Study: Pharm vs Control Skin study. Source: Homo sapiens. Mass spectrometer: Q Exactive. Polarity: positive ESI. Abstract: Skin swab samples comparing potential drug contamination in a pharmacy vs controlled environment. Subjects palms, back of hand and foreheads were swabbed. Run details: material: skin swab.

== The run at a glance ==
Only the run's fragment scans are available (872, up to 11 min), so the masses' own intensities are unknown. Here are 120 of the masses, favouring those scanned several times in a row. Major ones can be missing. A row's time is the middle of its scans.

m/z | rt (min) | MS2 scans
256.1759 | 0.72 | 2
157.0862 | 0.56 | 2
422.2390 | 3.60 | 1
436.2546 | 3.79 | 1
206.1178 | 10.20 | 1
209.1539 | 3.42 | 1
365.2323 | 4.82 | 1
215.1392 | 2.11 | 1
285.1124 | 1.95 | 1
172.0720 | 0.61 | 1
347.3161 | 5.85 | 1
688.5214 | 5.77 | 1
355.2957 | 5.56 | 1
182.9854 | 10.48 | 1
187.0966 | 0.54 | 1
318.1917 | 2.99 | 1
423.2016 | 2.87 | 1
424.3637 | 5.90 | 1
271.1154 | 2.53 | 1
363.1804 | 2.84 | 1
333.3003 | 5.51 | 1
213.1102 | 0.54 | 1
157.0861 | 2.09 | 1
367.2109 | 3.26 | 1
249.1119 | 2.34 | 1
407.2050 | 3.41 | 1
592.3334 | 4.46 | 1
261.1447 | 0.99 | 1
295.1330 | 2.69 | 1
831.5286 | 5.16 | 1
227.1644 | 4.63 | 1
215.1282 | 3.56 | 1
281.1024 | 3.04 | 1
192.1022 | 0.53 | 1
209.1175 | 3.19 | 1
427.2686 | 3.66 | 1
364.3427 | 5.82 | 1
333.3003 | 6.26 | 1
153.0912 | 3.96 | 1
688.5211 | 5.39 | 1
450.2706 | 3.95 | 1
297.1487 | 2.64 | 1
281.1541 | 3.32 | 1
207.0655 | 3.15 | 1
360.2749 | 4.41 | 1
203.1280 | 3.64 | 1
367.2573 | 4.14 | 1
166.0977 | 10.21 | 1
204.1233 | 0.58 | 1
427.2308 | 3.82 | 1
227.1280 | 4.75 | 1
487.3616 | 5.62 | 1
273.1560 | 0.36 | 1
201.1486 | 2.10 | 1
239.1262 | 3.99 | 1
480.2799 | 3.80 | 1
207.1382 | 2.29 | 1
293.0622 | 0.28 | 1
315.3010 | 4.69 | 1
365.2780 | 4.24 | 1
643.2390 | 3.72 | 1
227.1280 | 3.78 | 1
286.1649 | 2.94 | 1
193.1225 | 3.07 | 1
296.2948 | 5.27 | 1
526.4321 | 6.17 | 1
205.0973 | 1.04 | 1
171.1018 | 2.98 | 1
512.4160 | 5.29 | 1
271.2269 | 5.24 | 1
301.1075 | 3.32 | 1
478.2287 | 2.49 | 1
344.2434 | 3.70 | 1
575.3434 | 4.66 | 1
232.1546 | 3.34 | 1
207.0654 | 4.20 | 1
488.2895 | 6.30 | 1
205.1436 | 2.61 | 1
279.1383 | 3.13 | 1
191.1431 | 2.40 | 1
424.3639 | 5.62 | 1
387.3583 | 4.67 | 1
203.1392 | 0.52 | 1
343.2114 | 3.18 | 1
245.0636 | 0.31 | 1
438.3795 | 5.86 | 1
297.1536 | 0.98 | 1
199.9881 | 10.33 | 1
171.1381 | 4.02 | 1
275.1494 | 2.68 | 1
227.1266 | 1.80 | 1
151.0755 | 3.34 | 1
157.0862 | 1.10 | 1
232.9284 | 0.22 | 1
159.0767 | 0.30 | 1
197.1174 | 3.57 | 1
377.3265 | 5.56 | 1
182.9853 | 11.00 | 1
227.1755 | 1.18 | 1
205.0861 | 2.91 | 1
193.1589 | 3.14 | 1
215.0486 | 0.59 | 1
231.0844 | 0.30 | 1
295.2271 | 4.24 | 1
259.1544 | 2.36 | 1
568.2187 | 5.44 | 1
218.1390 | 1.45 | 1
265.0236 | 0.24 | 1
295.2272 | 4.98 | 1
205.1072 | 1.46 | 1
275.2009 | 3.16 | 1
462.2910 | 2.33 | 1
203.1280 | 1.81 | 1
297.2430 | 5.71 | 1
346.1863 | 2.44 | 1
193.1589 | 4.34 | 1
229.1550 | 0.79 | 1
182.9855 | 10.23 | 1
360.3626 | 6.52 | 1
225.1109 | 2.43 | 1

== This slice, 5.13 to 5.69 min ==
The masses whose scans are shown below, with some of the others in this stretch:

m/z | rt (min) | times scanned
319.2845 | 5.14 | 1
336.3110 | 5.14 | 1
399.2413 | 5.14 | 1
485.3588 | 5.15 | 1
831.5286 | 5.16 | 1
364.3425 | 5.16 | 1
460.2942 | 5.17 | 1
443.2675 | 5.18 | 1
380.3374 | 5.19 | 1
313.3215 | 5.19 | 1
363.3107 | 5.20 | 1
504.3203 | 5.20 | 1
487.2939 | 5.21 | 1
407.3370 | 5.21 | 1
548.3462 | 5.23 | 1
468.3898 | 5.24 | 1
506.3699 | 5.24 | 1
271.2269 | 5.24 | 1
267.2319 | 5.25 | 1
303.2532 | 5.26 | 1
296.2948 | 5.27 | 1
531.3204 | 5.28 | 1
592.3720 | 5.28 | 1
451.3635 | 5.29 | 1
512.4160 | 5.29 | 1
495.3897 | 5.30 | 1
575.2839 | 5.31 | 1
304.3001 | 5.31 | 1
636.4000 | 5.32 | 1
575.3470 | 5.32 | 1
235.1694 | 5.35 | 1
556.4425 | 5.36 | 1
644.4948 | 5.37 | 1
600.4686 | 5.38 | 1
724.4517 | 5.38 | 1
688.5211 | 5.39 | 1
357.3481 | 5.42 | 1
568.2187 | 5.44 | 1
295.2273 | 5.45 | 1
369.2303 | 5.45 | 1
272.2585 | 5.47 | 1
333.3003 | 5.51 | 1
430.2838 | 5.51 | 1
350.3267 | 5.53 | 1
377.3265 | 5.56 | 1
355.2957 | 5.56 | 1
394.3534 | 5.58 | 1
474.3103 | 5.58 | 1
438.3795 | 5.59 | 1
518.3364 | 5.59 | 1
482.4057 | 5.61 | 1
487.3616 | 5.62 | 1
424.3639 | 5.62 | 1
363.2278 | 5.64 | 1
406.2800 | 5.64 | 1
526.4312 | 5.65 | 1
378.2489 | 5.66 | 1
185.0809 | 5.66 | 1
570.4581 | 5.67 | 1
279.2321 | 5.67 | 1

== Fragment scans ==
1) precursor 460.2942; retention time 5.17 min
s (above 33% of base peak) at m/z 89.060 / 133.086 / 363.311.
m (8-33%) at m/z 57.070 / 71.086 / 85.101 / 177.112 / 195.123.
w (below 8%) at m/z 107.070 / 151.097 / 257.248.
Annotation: Likely CCCCCCCCCCCCOCCOCCOCCOCCOS(=O)(=O)O or a close isomer (C20H42O8S, [M+NH4]+). Confidence 0.74. Likely class: Organic sulfuric acids and derivatives.
Peaks:
  57.070 = C4H9+
  71.086 = C5H11+
  85.101 = C6H13+
  89.060 = C4H9O2+
  107.070 = C4H11O3+
  133.086 = C6H13O3+
  151.097 = C6H15O4+
  177.112 = C8H17O4+
  195.123 = C8H19O5+
  363.311 = C20H43O5+ loss of H3NO3S

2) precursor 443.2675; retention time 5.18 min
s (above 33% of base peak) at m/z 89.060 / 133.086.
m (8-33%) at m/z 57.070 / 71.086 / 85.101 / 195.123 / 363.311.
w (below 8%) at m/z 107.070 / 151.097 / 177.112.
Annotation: Comes out with scan 1, and the two masses fit one molecule, C20H42O8S, as [M+NH4]+ there and [M+H]+ here. [M+H]+ of C20H42O8S; a weak lead is CCCCCCCCCCCCOCCOCCOCCOCCOS(=O)(=O)O or something close to it. Confidence 0.52. Likely class: Organic sulfuric acids and derivatives.
Peaks:
  57.070 = C4H9+
  71.086 = C5H11+
  85.101 = C6H13+
  89.060 = C4H9O2+
  107.070 = C4H11O3+
  133.086 = C6H13O3+
  151.097 = C6H15O4+
  177.112 = C8H17O4+
  195.123 = C8H19O5+
  363.311 = C20H43O5+ loss of SO3

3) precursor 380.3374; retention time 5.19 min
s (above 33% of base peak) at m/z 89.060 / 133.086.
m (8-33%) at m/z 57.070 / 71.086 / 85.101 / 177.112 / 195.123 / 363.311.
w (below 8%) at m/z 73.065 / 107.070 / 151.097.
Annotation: Likely 3,6,9,12-Tetraoxatetracosan-1-ol, CCCCCCCCCCCCOCCOCCOCCOCCO or a close isomer (C20H42O5, [M+NH4]+). Confidence 0.80. Likely class: Organooxygen compounds.
Peaks:
  57.070 = C4H9+
  71.086 = C5H11+
  85.101 = C6H13+
  107.070 = C4H11O3+
  151.097 = C6H15O4+
  195.123 = C8H19O5+
  363.311 = C20H43O5+ loss of NH3

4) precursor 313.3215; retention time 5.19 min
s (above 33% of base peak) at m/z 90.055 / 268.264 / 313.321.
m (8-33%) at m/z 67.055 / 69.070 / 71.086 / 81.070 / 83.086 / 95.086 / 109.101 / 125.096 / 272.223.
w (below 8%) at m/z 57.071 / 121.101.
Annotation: Ion formula C19H41N2O+; adduct and structure open. A better scan would help confirm this. Confidence 0.96.
Peaks:
  57.071 = C4H9+
  67.055 = C5H7+
  69.070 = C5H9+
  71.086 = C5H11+
  81.070 = C6H9+
  83.086 = C6H11+
  95.086 = C7H11+
  109.101 = C8H13+
  121.101 = C9H13+
  125.096 = C8H13O+
  268.264 = C17H34NO+ loss of C2H7N
  313.321 = C19H41N2O+ precursor

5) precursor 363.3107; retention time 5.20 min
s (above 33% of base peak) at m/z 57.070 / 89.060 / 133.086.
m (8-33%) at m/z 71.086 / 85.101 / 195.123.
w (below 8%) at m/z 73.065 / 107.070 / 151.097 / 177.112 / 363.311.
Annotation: Appears at about the same time as scan 3, and together they fit one molecule, C20H42O5, as [M+NH4]+ there and [M+H]+ here. Putatively 3,6,9,12-Tetraoxatetracosan-1-ol (C20H42O5, [M+H]+): CCCCCCCCCCCCOCCOCCOCCOCCO Branching and double-bond position are not determined by this spectrum.
Peaks:
  57.070 = C4H9+
  71.086 = C5H11+
  73.065 = C4H9O+
  85.101 = C6H13+
  107.070 = C4H11O3+
  151.097 = C6H15O4+
  195.123 = C8H19O5+
  363.311 = C20H43O5+ precursor

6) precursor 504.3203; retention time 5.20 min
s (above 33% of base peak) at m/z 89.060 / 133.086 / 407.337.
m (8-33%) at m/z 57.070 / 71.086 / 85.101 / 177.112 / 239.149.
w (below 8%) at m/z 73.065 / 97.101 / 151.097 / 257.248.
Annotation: Likely C12-alkyl-5-ethoxy-sulfate, CCCCCCCCCCCCOCCOCCOCCOCCOCCOS(=O)(=O)O or a close isomer (C22H46O9S, [M+NH4]+). Confidence 0.73. Likely class: Organic sulfuric acids and derivatives.
Peaks:
  57.070 = C4H9+
  71.086 = C5H11+
  85.101 = C6H13+
  89.060 = C4H9O2+
  133.086 = C6H13O3+
  177.112 = C8H17O4+
  239.149 = C10H23O6+
  257.248 = C16H33O2+
  407.337 = C22H47O6+ loss of H3NO3S

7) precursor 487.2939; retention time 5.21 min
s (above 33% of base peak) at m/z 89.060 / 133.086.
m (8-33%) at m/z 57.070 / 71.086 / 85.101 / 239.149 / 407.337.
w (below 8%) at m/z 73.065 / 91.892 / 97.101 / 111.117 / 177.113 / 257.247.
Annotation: Appears at about the same time as scan 6, and together they fit one molecule, C22H46O9S, as [M+NH4]+ there and [M+H]+ here. [M+H]+ of C22H46O9S; a weak lead is C12-alkyl-5-ethoxy-sulfate, CCCCCCCCCCCCOCCOCCOCCOCCOCCOS(=O)(=O)O or something close to it. Confidence 0.69. Likely class: Organic sulfuric acids and derivatives.
Peaks:
  57.070 = C4H9+
  71.086 = C5H11+
  73.065 = C4H9O+
  85.101 = C6H13+
  89.060 = C4H9O2+
  133.086 = C6H13O3+
  177.113 = C8H17O4+
  239.149 = C10H23O6+
  257.247 = C16H33O2+
  407.337 = C22H47O6+ loss of SO3

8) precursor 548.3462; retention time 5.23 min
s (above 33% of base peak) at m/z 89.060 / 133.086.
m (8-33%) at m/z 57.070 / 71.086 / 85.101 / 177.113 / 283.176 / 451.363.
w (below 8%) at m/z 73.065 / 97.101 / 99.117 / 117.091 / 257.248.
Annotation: [M+NH4]+ of C24H50O10S; a weak lead is CCCCCCCCCCCCOCCOCCOCCOCCOCCOCCOS(=O)(=O)O or something close to it. Confidence 0.58. Likely class: Organic sulfuric acids and derivatives.
Peaks:
  57.070 = C4H9+
  71.086 = C5H11+
  73.065 = C4H9O+
  85.101 = C6H13+
  89.060 = C4H9O2+
  97.101 = C7H13+
  133.086 = C6H13O3+
  177.113 = C8H17O4+
  257.248 = C16H33O2+
  283.176 = C12H27O7+
  451.363 = C24H51O7+ loss of H3NO3S

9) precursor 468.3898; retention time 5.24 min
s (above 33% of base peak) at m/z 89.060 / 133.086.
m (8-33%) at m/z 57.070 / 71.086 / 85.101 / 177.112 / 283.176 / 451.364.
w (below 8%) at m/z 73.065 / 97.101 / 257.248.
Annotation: [M+NH4]+ of C24H50O7; a weak lead is Hexaethylene glycol monododecyl ether, CCCCCCCCCCCCOCCOCCOCCOCCOCCOCCO or something close to it. Confidence 0.57.
Peaks:
  57.070 = C4H9+
  71.086 = C5H11+
  73.065 = C4H9O+
  85.101 = C6H13+
  257.248 = C16H33O2+
  283.176 = C12H27O7+
  451.364 = C24H51O7+ loss of NH3

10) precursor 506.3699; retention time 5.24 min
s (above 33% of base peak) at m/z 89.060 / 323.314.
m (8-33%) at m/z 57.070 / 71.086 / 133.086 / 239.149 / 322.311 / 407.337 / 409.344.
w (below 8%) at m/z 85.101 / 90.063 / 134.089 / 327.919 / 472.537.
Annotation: By mass alone: 133.086 C6H13O3+, 89.060 C4H9O2+, 85.101 C6H13+, 71.086 C5H11+, 57.070 C4H9+. Commonly read as 133.086 (polyethylene glycol unit), 89.060 (polyethylene glycol unit), though other structures fit. Formula: undetermined. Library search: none.

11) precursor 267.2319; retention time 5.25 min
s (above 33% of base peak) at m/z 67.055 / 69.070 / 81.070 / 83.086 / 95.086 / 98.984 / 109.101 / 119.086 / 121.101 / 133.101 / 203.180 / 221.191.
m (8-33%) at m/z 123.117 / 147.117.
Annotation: Likely formula C17H30O2 ([M+H]+, ion C17H31O2+). Confidence 0.76.
Peaks:
  67.055 = C5H7+
  69.070 = C5H9+
  81.070 = C6H9+
  83.086 = C6H11+
  95.086 = C7H11+
  109.101 = C8H13+
  119.086 = C9H11+
  121.101 = C9H13+
  123.117 = C9H15+
  133.101 = C10H13+
  203.180 = C15H23+
  221.191 = C15H25O+ loss of C2H6O

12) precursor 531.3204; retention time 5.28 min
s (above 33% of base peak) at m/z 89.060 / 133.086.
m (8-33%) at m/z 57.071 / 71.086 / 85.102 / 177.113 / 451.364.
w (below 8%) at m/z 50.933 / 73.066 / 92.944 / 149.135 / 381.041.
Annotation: Elutes with scan 8, and together they fit one molecule, C24H50O10S, as [M+NH4]+ there and [M+H]+ here. Likely CCCCCCCCCCCCOCCOCCOCCOCCOCCOCCOS(=O)(=O)O or a close isomer (C24H50O10S, [M+H]+). Confidence 0.71.
Peaks:
  57.071 = C4H9+
  71.086 = C5H11+
  73.066 = C4H9O+
  85.102 = C6H13+
  89.060 = C4H9O2+
  133.086 = C6H13O3+
  177.113 = C8H17O4+
  451.364 = C24H51O7+ loss of SO3

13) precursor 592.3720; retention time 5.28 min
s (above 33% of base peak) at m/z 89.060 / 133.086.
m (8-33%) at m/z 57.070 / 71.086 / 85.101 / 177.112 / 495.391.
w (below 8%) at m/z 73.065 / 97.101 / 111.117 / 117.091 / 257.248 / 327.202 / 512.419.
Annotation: [M+NH4]+ of C26H54O11S; a weak lead is CCCCCCCCCCCCOCCOCCOCCOCCOCCOCCOCCOS(=O)(=O)O or something close to it. Confidence 0.63. Likely class: Organic sulfuric acids and derivatives.
Peaks:
  57.070 = C4H9+
  71.086 = C5H11+
  73.065 = C4H9O+
  85.101 = C6H13+
  89.060 = C4H9O2+
  97.101 = C7H13+
  111.117 = C8H15+
  117.091 = C6H13O2+
  133.086 = C6H13O3+
  177.112 = C8H17O4+
  257.248 = C16H33O2+
  327.202 = C14H31O8+
  495.391 = C26H55O8+ loss of H3NO3S

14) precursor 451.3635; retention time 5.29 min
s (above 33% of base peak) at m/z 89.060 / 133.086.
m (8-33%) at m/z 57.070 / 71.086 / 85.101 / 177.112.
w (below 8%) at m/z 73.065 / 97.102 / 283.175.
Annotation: Comes out with scan 9, and the two masses fit one molecule, C24H50O7, as [M+NH4]+ there and [M+H]+ here. [M+H]+ of C24H50O7; a weak lead is Hexaethylene glycol monododecyl ether, CCCCCCCCCCCCOCCOCCOCCOCCOCCOCCO or something close to it. Confidence 0.56. Likely class: Organooxygen compounds.
Peaks:
  57.070 = C4H9+
  71.086 = C5H11+
  73.065 = C4H9O+
  85.101 = C6H13+

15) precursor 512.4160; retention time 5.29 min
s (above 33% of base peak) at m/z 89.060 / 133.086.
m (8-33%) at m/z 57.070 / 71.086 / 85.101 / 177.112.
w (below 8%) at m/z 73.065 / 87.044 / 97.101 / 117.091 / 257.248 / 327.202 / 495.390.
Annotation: [M+NH4]+ of C26H54O8; a weak lead is Dodecylheptaglycol, CCCCCCCCCCCCOCCOCCOCCOCCOCCOCCOCCO or something close to it. Confidence 0.54. Likely class: Organooxygen compounds.
Peaks:
  57.070 = C4H9+
  71.086 = C5H11+
  73.065 = C4H9O+
  85.101 = C6H13+
  89.060 = C4H9O2+
  117.091 = C6H13O2+
  133.086 = C6H13O3+
  177.112 = C8H17O4+
  257.248 = C16H33O2+
  327.202 = C14H31O8+

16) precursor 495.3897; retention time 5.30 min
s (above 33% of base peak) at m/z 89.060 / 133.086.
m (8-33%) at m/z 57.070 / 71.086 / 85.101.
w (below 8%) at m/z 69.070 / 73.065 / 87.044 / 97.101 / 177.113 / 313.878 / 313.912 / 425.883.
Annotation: Elutes with scan 15, and together they fit one molecule, C26H54O8, as [M+NH4]+ there and [M+H]+ here. [M+H]+ of C26H54O8; a weak lead is Dodecylheptaglycol, CCCCCCCCCCCCOCCOCCOCCOCCOCCOCCOCCO or something close to it. Confidence 0.50. Likely class: Organooxygen compounds.
Peaks:
  57.070 = C4H9+
  69.070 = C5H9+
  71.086 = C5H11+
  73.065 = C4H9O+
  85.101 = C6H13+
  89.060 = C4H9O2+
  133.086 = C6H13O3+
  177.113 = C8H17O4+

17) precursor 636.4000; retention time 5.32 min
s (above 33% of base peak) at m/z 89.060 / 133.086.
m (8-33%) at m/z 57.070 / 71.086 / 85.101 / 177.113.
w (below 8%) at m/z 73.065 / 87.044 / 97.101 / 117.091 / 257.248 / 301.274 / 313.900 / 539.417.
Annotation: Likely formula C28H58O12S ([M+NH4]+, ion C28H62NO12S+). Confidence 0.82. Likely class: Organic sulfuric acids and derivatives.
Possible structures for C28H58O12S [M+NH4]+ (probability):
  50% CCCCCCCCCCCCOCCOCCOCCOCCOCCOCCOCCOCCOS(=O)(=O)O
  50% not listed
Peaks:
  57.070 = C4H9+
  71.086 = C5H11+
  73.065 = C4H9O+
  85.101 = C6H13+
  87.044 = C4H7O2+
  89.060 = C4H9O2+
  117.091 = C6H13O2+
  133.086 = C6H13O3+
  177.113 = C8H17O4+
  257.248 = C16H33O2+
  539.417 = C28H59O9+ loss of H3NO3S

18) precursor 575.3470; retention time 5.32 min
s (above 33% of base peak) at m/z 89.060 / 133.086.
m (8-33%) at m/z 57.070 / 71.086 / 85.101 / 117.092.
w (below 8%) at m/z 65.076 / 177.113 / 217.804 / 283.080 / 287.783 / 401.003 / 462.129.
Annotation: Comes out with scan 13, and the two masses fit one molecule, C26H54O11S, as [M+NH4]+ there and [M+H]+ here. Likely CCCCCCCCCCCCOCCOCCOCCOCCOCCOCCOCCOS(=O)(=O)O or a close isomer (C26H54O11S, [M+H]+). Confidence 0.71.
Peaks:
  57.070 = C4H9+
  71.086 = C5H11+
  85.101 = C6H13+
  89.060 = C4H9O2+
  117.092 = C6H13O2+
  133.086 = C6H13O3+
  177.113 = C8H17O4+

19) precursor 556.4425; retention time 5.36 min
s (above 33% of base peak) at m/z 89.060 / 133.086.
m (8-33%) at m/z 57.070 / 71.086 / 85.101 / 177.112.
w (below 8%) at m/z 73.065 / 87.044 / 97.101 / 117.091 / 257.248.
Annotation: Likely Octaethylene glycol monododecyl ether, CCCCCCCCCCCCOCCOCCOCCOCCOCCOCCOCCOCCO or a close isomer (C28H58O9, [M+NH4]+). Confidence 0.74. Likely class: Organooxygen compounds.
Peaks:
  57.070 = C4H9+
  71.086 = C5H11+
  73.065 = C4H9O+
  85.101 = C6H13+
  87.044 = C4H7O2+
  89.060 = C4H9O2+
  117.091 = C6H13O2+
  133.086 = C6H13O3+
  177.112 = C8H17O4+
  257.248 = C16H33O2+

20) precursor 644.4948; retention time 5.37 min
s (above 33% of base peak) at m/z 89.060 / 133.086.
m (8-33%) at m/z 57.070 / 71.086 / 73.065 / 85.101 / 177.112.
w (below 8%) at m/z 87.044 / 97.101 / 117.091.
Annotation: [M+NH4]+ of C32H66O11; a weak lead is CCCCCCCCCCCCOCCOCCOCCOCCOCCOCCOCCOCCOCCOCCO or something close to it. Confidence 0.54.
Peaks:
  57.070 = C4H9+
  71.086 = C5H11+
  73.065 = C4H9O+
  85.101 = C6H13+
  87.044 = C4H7O2+
  89.060 = C4H9O2+
  117.091 = C6H13O2+
  133.086 = C6H13O3+
  177.112 = C8H17O4+

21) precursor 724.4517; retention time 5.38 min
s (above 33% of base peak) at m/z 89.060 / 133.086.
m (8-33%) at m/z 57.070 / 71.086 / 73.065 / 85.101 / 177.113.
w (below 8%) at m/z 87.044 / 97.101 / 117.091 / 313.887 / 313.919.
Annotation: [M+NH4]+ of C32H66O14S; a weak lead is CCCCCCCCCCCCOCCOCCOCCOCCOCCOCCOCCOCCOCCOCCOS(=O)(=O)O or something close to it. Confidence 0.62. Likely class: Organic sulfuric acids and derivatives.
Peaks:
  57.070 = C4H9+
  71.086 = C5H11+
  73.065 = C4H9O+
  85.101 = C6H13+
  87.044 = C4H7O2+
  89.060 = C4H9O2+
  97.101 = C7H13+
  117.091 = C6H13O2+
  133.086 = C6H13O3+
  177.113 = C8H17O4+

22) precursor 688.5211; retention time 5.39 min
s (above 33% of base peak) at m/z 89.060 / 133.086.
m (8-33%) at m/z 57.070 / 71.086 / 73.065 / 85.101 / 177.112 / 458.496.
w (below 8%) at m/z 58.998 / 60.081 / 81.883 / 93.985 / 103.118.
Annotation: [M+NH4]+ of C34H70O12; a weak lead is CCCCCCCCCCCCOCCOCCOCCOCCOCCOCCOCCOCCOCCOCCOCCO or something close to it. Confidence 0.56. Likely class: Organooxygen compounds.
Peaks:
  57.070 = C4H9+
  71.086 = C5H11+
  73.065 = C4H9O+
  85.101 = C6H13+
  89.060 = C4H9O2+
  133.086 = C6H13O3+
  177.112 = C8H17O4+

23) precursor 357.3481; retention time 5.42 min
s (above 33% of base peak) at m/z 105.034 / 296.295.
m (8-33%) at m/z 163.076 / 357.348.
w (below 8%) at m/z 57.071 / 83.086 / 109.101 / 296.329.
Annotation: Likely formula C21H44N2O2 ([M+H]+, ion C21H45N2O2+). Confidence 0.86.
Possible structures for C21H44N2O2 [M+H]+ (probability):
  49% 3-(hexadecanoylamino)-N,N-dimethylpropan-1-amine oxide, CCCCCCCCCCCCCCCC(=O)NCCC[N+](C)(C)[O-]
  51% not listed
Peaks:
  109.101 = C8H13+
  296.295 = C19H38NO+ loss of C2H7NO
  357.348 = C21H45N2O2+ precursor

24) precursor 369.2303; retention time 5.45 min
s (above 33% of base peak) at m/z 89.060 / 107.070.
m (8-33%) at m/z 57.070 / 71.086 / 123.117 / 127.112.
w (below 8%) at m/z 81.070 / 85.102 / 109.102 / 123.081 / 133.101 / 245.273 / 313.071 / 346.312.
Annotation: [M+H]+ of C17H36O6S; a weak lead is 2-(2-tridecoxyethoxy)ethyl hydrogen sulfate, CCCCCCCCCCCCCOCCOCCOS(=O)(=O)O or something close to it. Confidence 0.62. Likely class: Organic sulfuric acids and derivatives.
Peaks:
  57.070 = C4H9+
  71.086 = C5H11+
  81.070 = C6H9+
  85.102 = C6H13+
  89.060 = C4H9O2+
  107.070 = C4H11O3+
  109.102 = C8H13+
  123.081 = C8H11O+
  123.117 = C9H15+
  127.112 = C8H15O+
  133.101 = C10H13+

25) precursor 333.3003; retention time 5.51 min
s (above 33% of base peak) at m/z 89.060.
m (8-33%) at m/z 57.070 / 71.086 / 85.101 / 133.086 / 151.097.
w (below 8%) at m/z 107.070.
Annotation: [M+H]+ of C19H40O4; a weak lead is 2-[2-(2-tridecoxyethoxy)ethoxy]ethanol, CCCCCCCCCCCCCOCCOCCOCCO or something close to it. Confidence 0.64.
Peaks:
  57.070 = C4H9+
  71.086 = C5H11+
  85.101 = C6H13+
  107.070 = C4H11O3+
  151.097 = C6H15O4+

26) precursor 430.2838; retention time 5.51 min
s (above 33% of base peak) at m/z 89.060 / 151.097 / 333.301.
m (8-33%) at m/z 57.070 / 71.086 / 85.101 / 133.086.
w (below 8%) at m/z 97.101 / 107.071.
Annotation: Likely 2-[2-(2-tridecoxyethoxy)ethoxy]ethyl hydrogen sulfate, CCCCCCCCCCCCCOCCOCCOCCOS(=O)(=O)O or a close isomer (C19H40O7S, [M+NH4]+). Confidence 0.72. Likely class: Organic sulfuric acids and derivatives.
Peaks:
  57.070 = C4H9+
  71.086 = C5H11+
  85.101 = C6H13+
  89.060 = C4H9O2+
  107.071 = C4H11O3+
  133.086 = C6H13O3+
  151.097 = C6H15O4+
  333.301 = C19H41O4+ loss of H3NO3S

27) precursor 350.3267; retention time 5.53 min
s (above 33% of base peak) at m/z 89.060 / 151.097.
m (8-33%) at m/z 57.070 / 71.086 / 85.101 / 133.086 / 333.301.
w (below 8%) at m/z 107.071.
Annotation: Elutes with scan 25, and together they fit one molecule, C19H40O4, as [M+H]+ there and [M+NH4]+ here. [M+NH4]+ of C19H40O4; a weak lead is 2-[2-(2-tridecoxyethoxy)ethoxy]ethanol, CCCCCCCCCCCCCOCCOCCOCCO or something close to it. Confidence 0.58. Likely class: Organooxygen compounds.
Peaks:
  57.070 = C4H9+
  71.086 = C5H11+
  85.101 = C6H13+
  107.071 = C4H11O3+
  151.097 = C6H15O4+
  333.301 = C19H41O4+ loss of NH3

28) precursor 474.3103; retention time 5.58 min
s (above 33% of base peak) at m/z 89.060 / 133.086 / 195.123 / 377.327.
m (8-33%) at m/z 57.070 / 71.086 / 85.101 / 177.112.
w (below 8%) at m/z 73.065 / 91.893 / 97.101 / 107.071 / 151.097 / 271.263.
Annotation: [M+NH4]+ of C21H44O8S; a weak lead is CCCCCCCCCCCCCOCCOCCOCCOCCOS(=O)(=O)O or something close to it. Confidence 0.62. Likely class: Organic sulfuric acids and derivatives.
Peaks:
  57.070 = C4H9+
  71.086 = C5H11+
  85.101 = C6H13+
  89.060 = C4H9O2+
  107.071 = C4H11O3+
  133.086 = C6H13O3+
  151.097 = C6H15O4+
  177.112 = C8H17O4+
  195.123 = C8H19O5+
  377.327 = C21H45O5+ loss of H3NO3S

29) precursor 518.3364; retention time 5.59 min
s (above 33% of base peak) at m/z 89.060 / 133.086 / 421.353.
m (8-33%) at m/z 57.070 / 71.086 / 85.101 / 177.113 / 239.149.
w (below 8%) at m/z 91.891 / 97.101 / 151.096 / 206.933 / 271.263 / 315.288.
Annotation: [M+NH4]+ of C23H48O9S; a weak lead is CCCCCCCCCCCCCOCCOCCOCCOCCOCCOS(=O)(=O)O or something close to it. Confidence 0.69. Likely class: Organic sulfuric acids and derivatives.
Peaks:
  57.070 = C4H9+
  71.086 = C5H11+
  85.101 = C6H13+
  89.060 = C4H9O2+
  133.086 = C6H13O3+
  151.096 = C6H15O4+
  177.113 = C8H17O4+
  239.149 = C10H23O6+
  271.263 = C17H35O2+
  421.353 = C23H49O6+ loss of H3NO3S

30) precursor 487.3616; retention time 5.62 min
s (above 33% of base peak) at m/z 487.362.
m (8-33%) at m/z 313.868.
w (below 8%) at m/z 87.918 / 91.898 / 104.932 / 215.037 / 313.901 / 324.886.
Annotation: Ion formula C25H52NaO7+; adduct and structure open. This ion alone may not settle the call.

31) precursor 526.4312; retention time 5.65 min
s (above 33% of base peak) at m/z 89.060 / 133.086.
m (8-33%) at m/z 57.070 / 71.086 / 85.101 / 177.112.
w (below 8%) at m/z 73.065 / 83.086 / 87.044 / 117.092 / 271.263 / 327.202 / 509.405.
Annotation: [M+NH4]+ of C27H56O8; a weak lead is CCCCCCCCCCCCCOCCOCCOCCOCCOCCOCCOCCO or something close to it. Confidence 0.69. Likely class: Organooxygen compounds.
Peaks:
  57.070 = C4H9+
  71.086 = C5H11+
  73.065 = C4H9O+
  85.101 = C6H13+
  271.263 = C17H35O2+
  327.202 = C14H31O8+

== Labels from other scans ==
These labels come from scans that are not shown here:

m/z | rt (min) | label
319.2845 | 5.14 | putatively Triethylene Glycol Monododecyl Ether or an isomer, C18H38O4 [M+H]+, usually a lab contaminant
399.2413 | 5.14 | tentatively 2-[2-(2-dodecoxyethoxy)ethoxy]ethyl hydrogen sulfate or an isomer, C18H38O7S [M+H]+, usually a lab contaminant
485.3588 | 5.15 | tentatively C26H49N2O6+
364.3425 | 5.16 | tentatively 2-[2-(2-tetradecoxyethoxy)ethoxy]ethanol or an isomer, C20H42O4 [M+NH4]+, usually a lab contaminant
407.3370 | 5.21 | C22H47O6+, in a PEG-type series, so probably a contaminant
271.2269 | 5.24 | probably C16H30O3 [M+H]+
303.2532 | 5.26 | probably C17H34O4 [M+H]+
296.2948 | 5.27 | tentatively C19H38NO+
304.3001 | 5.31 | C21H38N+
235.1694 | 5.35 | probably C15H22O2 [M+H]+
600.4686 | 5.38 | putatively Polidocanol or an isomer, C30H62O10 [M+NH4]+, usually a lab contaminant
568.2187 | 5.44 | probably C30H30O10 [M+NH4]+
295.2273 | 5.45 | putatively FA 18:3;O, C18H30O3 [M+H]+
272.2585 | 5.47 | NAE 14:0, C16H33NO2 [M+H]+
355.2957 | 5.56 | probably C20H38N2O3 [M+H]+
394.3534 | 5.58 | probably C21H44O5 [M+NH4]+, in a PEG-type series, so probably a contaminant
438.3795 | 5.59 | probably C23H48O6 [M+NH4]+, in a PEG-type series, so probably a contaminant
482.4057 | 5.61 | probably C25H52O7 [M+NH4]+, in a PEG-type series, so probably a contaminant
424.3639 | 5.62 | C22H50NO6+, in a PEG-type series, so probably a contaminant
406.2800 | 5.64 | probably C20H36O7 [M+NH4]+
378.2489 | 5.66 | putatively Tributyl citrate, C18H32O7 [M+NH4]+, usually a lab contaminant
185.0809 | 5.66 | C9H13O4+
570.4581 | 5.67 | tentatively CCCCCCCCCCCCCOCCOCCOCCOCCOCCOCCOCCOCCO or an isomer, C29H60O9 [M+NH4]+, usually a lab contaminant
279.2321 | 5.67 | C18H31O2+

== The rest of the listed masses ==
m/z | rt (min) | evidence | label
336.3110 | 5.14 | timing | probably [M+NH4]+ of the molecule that gives 319.2845 (putatively Triethylene Glycol Monododecyl Ether or an isomer), usually a lab contaminant
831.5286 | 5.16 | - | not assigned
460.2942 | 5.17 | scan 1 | likely CCCCCCCCCCCCOCCOCCOCCOCCOS(=O)(=O)O or an isomer, C20H42O8S [M+NH4]+, usually a lab contaminant
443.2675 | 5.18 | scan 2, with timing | probably [M+H]+ of the molecule that gives 460.2942 (likely CCCCCCCCCCCCOCCOCCOCCOCCOS(=O)(=O)O or an isomer), usually a lab contaminant
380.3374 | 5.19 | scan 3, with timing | probably [M+NH4]+ of the molecule that gives 363.3107 (putatively 3,6,9,12-Tetraoxatetracosan-1-ol or an isomer), usually a lab contaminant
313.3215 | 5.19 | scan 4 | probably C19H41N2O+
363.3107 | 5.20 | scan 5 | putatively 3,6,9,12-Tetraoxatetracosan-1-ol or an isomer, C20H42O5 [M+H]+, usually a lab contaminant
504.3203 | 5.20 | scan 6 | likely C12-alkyl-5-ethoxy-sulfate or an isomer, C22H46O9S [M+NH4]+, usually a lab contaminant
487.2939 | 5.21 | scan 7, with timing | probably [M+H]+ of the molecule that gives 504.3203 (likely C12-alkyl-5-ethoxy-sulfate or an isomer), usually a lab contaminant
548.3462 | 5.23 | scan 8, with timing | probably [M+NH4]+ of the molecule that gives 531.3204 (likely CCCCCCCCCCCCOCCOCCOCCOCCOCCOCCOS(=O)(=O)O or an isomer), usually a lab contaminant
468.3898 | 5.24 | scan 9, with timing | probably [M+NH4]+ of the molecule that gives 451.3635 (tentatively Hexaethylene glycol monododecyl ether or an isomer), usually a lab contaminant
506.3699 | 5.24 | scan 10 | not assigned
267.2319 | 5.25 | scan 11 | probably C17H30O2 [M+H]+
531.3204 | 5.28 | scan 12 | likely CCCCCCCCCCCCOCCOCCOCCOCCOCCOCCOS(=O)(=O)O or an isomer, C24H50O10S [M+H]+, usually a lab contaminant
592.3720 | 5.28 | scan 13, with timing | probably [M+NH4]+ of the molecule that gives 575.3470 (likely CCCCCCCCCCCCOCCOCCOCCOCCOCCOCCOCCOS(=O)(=O)O or an isomer), usually a lab contaminant
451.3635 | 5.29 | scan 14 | tentatively Hexaethylene glycol monododecyl ether or an isomer, C24H50O7 [M+H]+, usually a lab contaminant
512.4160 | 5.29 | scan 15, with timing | probably [M+NH4]+ of the molecule that gives 495.3897 (tentatively Dodecylheptaglycol or an isomer), usually a lab contaminant
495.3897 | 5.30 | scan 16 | tentatively Dodecylheptaglycol or an isomer, C26H54O8 [M+H]+, usually a lab contaminant
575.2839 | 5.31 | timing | probably [M+2Na-H]+ of the molecule that gives 531.3204 (likely CCCCCCCCCCCCOCCOCCOCCOCCOCCOCCOS(=O)(=O)O or an isomer), usually a lab contaminant
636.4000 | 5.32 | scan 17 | probably C28H58O12S [M+NH4]+, in a PEG-type series, so probably a contaminant
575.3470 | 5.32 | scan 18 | likely CCCCCCCCCCCCOCCOCCOCCOCCOCCOCCOCCOS(=O)(=O)O or an isomer, C26H54O11S [M+H]+, usually a lab contaminant
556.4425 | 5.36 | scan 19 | likely Octaethylene glycol monododecyl ether or an isomer, C28H58O9 [M+NH4]+, usually a lab contaminant
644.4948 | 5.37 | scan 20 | tentatively CCCCCCCCCCCCOCCOCCOCCOCCOCCOCCOCCOCCOCCOCCO or an isomer, C32H66O11 [M+NH4]+, usually a lab contaminant
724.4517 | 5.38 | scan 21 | tentatively CCCCCCCCCCCCOCCOCCOCCOCCOCCOCCOCCOCCOCCOCCOS(=O)(=O)O or an isomer, C32H66O14S [M+NH4]+, usually a lab contaminant
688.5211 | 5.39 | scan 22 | tentatively CCCCCCCCCCCCOCCOCCOCCOCCOCCOCCOCCOCCOCCOCCOCCO or an isomer, C34H70O12 [M+NH4]+, usually a lab contaminant
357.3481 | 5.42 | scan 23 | probably C21H44N2O2 [M+H]+
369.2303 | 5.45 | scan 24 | tentatively 2-(2-tridecoxyethoxy)ethyl hydrogen sulfate or an isomer, C17H36O6S [M+H]+, usually a lab contaminant
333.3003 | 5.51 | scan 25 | tentatively 2-[2-(2-tridecoxyethoxy)ethoxy]ethanol or an isomer, C19H40O4 [M+H]+, usually a lab contaminant
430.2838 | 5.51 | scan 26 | likely 2-[2-(2-tridecoxyethoxy)ethoxy]ethyl hydrogen sulfate or an isomer, C19H40O7S [M+NH4]+, usually a lab contaminant
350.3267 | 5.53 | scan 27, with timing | probably [M+NH4]+ of the molecule that gives 333.3003 (tentatively 2-[2-(2-tridecoxyethoxy)ethoxy]ethanol or an isomer), usually a lab contaminant
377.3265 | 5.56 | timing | probably [M+H]+ of the molecule that gives 394.3534 (C21H44O5), in a PEG-type series, so probably a contaminant
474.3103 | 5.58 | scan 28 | tentatively CCCCCCCCCCCCCOCCOCCOCCOCCOS(=O)(=O)O or an isomer, C21H44O8S [M+NH4]+, usually a lab contaminant
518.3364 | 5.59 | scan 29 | tentatively CCCCCCCCCCCCCOCCOCCOCCOCCOCCOS(=O)(=O)O or an isomer, C23H48O9S [M+NH4]+, usually a lab contaminant
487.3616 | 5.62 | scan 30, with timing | probably [M+Na]+ of the molecule that gives 482.4057 (C25H52O7), in a PEG-type series, so probably a contaminant
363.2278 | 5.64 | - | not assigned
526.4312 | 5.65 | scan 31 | tentatively CCCCCCCCCCCCCOCCOCCOCCOCCOCCOCCOCCO or an isomer, C27H56O8 [M+NH4]+, usually a lab contaminant

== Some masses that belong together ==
- At 5.14 min, 2 masses probably come from one molecule, putatively Triethylene Glycol Monododecyl Ether or an isomer (C18H38O4), usually a lab contaminant: 319.2845 [M+H]+ and 336.3110 [M+NH4]+.
- At 5.17 min, 2 masses probably come from one molecule, likely CCCCCCCCCCCCOCCOCCOCCOCCOS(=O)(=O)O or an isomer (C20H42O8S), usually a lab contaminant: 460.2942 [M+NH4]+ and 443.2675 [M+H]+.
- At 5.20 min, 2 masses probably come from one molecule, putatively 3,6,9,12-Tetraoxatetracosan-1-ol or an isomer (C20H42O5), usually a lab contaminant: 363.3107 [M+H]+ and 380.3374 [M+NH4]+.
- At 5.20 min, 2 masses probably come from one molecule, likely C12-alkyl-5-ethoxy-sulfate or an isomer (C22H46O9S), usually a lab contaminant: 504.3203 [M+NH4]+ and 487.2939 [M+H]+.
- At 5.28 min, 3 masses probably come from one molecule, likely CCCCCCCCCCCCOCCOCCOCCOCCOCCOCCOS(=O)(=O)O or an isomer (C24H50O10S), usually a lab contaminant: 531.3204 [M+H]+, 548.3462 [M+NH4]+ and 575.2839 [M+2Na-H]+.
- At 5.29 min, 2 masses probably come from one molecule, tentatively Hexaethylene glycol monododecyl ether or an isomer (C24H50O7), usually a lab contaminant: 451.3635 [M+H]+ and 468.3898 [M+NH4]+.
- At 5.30 min, 2 masses probably come from one molecule, tentatively Dodecylheptaglycol or an isomer (C26H54O8), usually a lab contaminant: 495.3897 [M+H]+ and 512.4160 [M+NH4]+.
- At 5.32 min, 2 masses probably come from one molecule, likely CCCCCCCCCCCCOCCOCCOCCOCCOCCOCCOCCOS(=O)(=O)O or an isomer (C26H54O11S), usually a lab contaminant: 575.3470 [M+H]+ and 592.3720 [M+NH4]+.
- At 5.51 min, 2 masses probably come from one molecule, tentatively 2-[2-(2-tridecoxyethoxy)ethoxy]ethanol or an isomer (C19H40O4), usually a lab contaminant: 333.3003 [M+H]+ and 350.3267 [M+NH4]+.
- At 5.58 min, 2 masses probably come from one molecule, C21H44O5, in a PEG-type series, so probably a contaminant: 394.3534 [M+NH4]+ and 377.3265 [M+H]+.
- At 5.61 min, 2 masses probably come from one molecule, C25H52O7, in a PEG-type series, so probably a contaminant: 482.4057 [M+NH4]+ and 487.3616 [M+Na]+.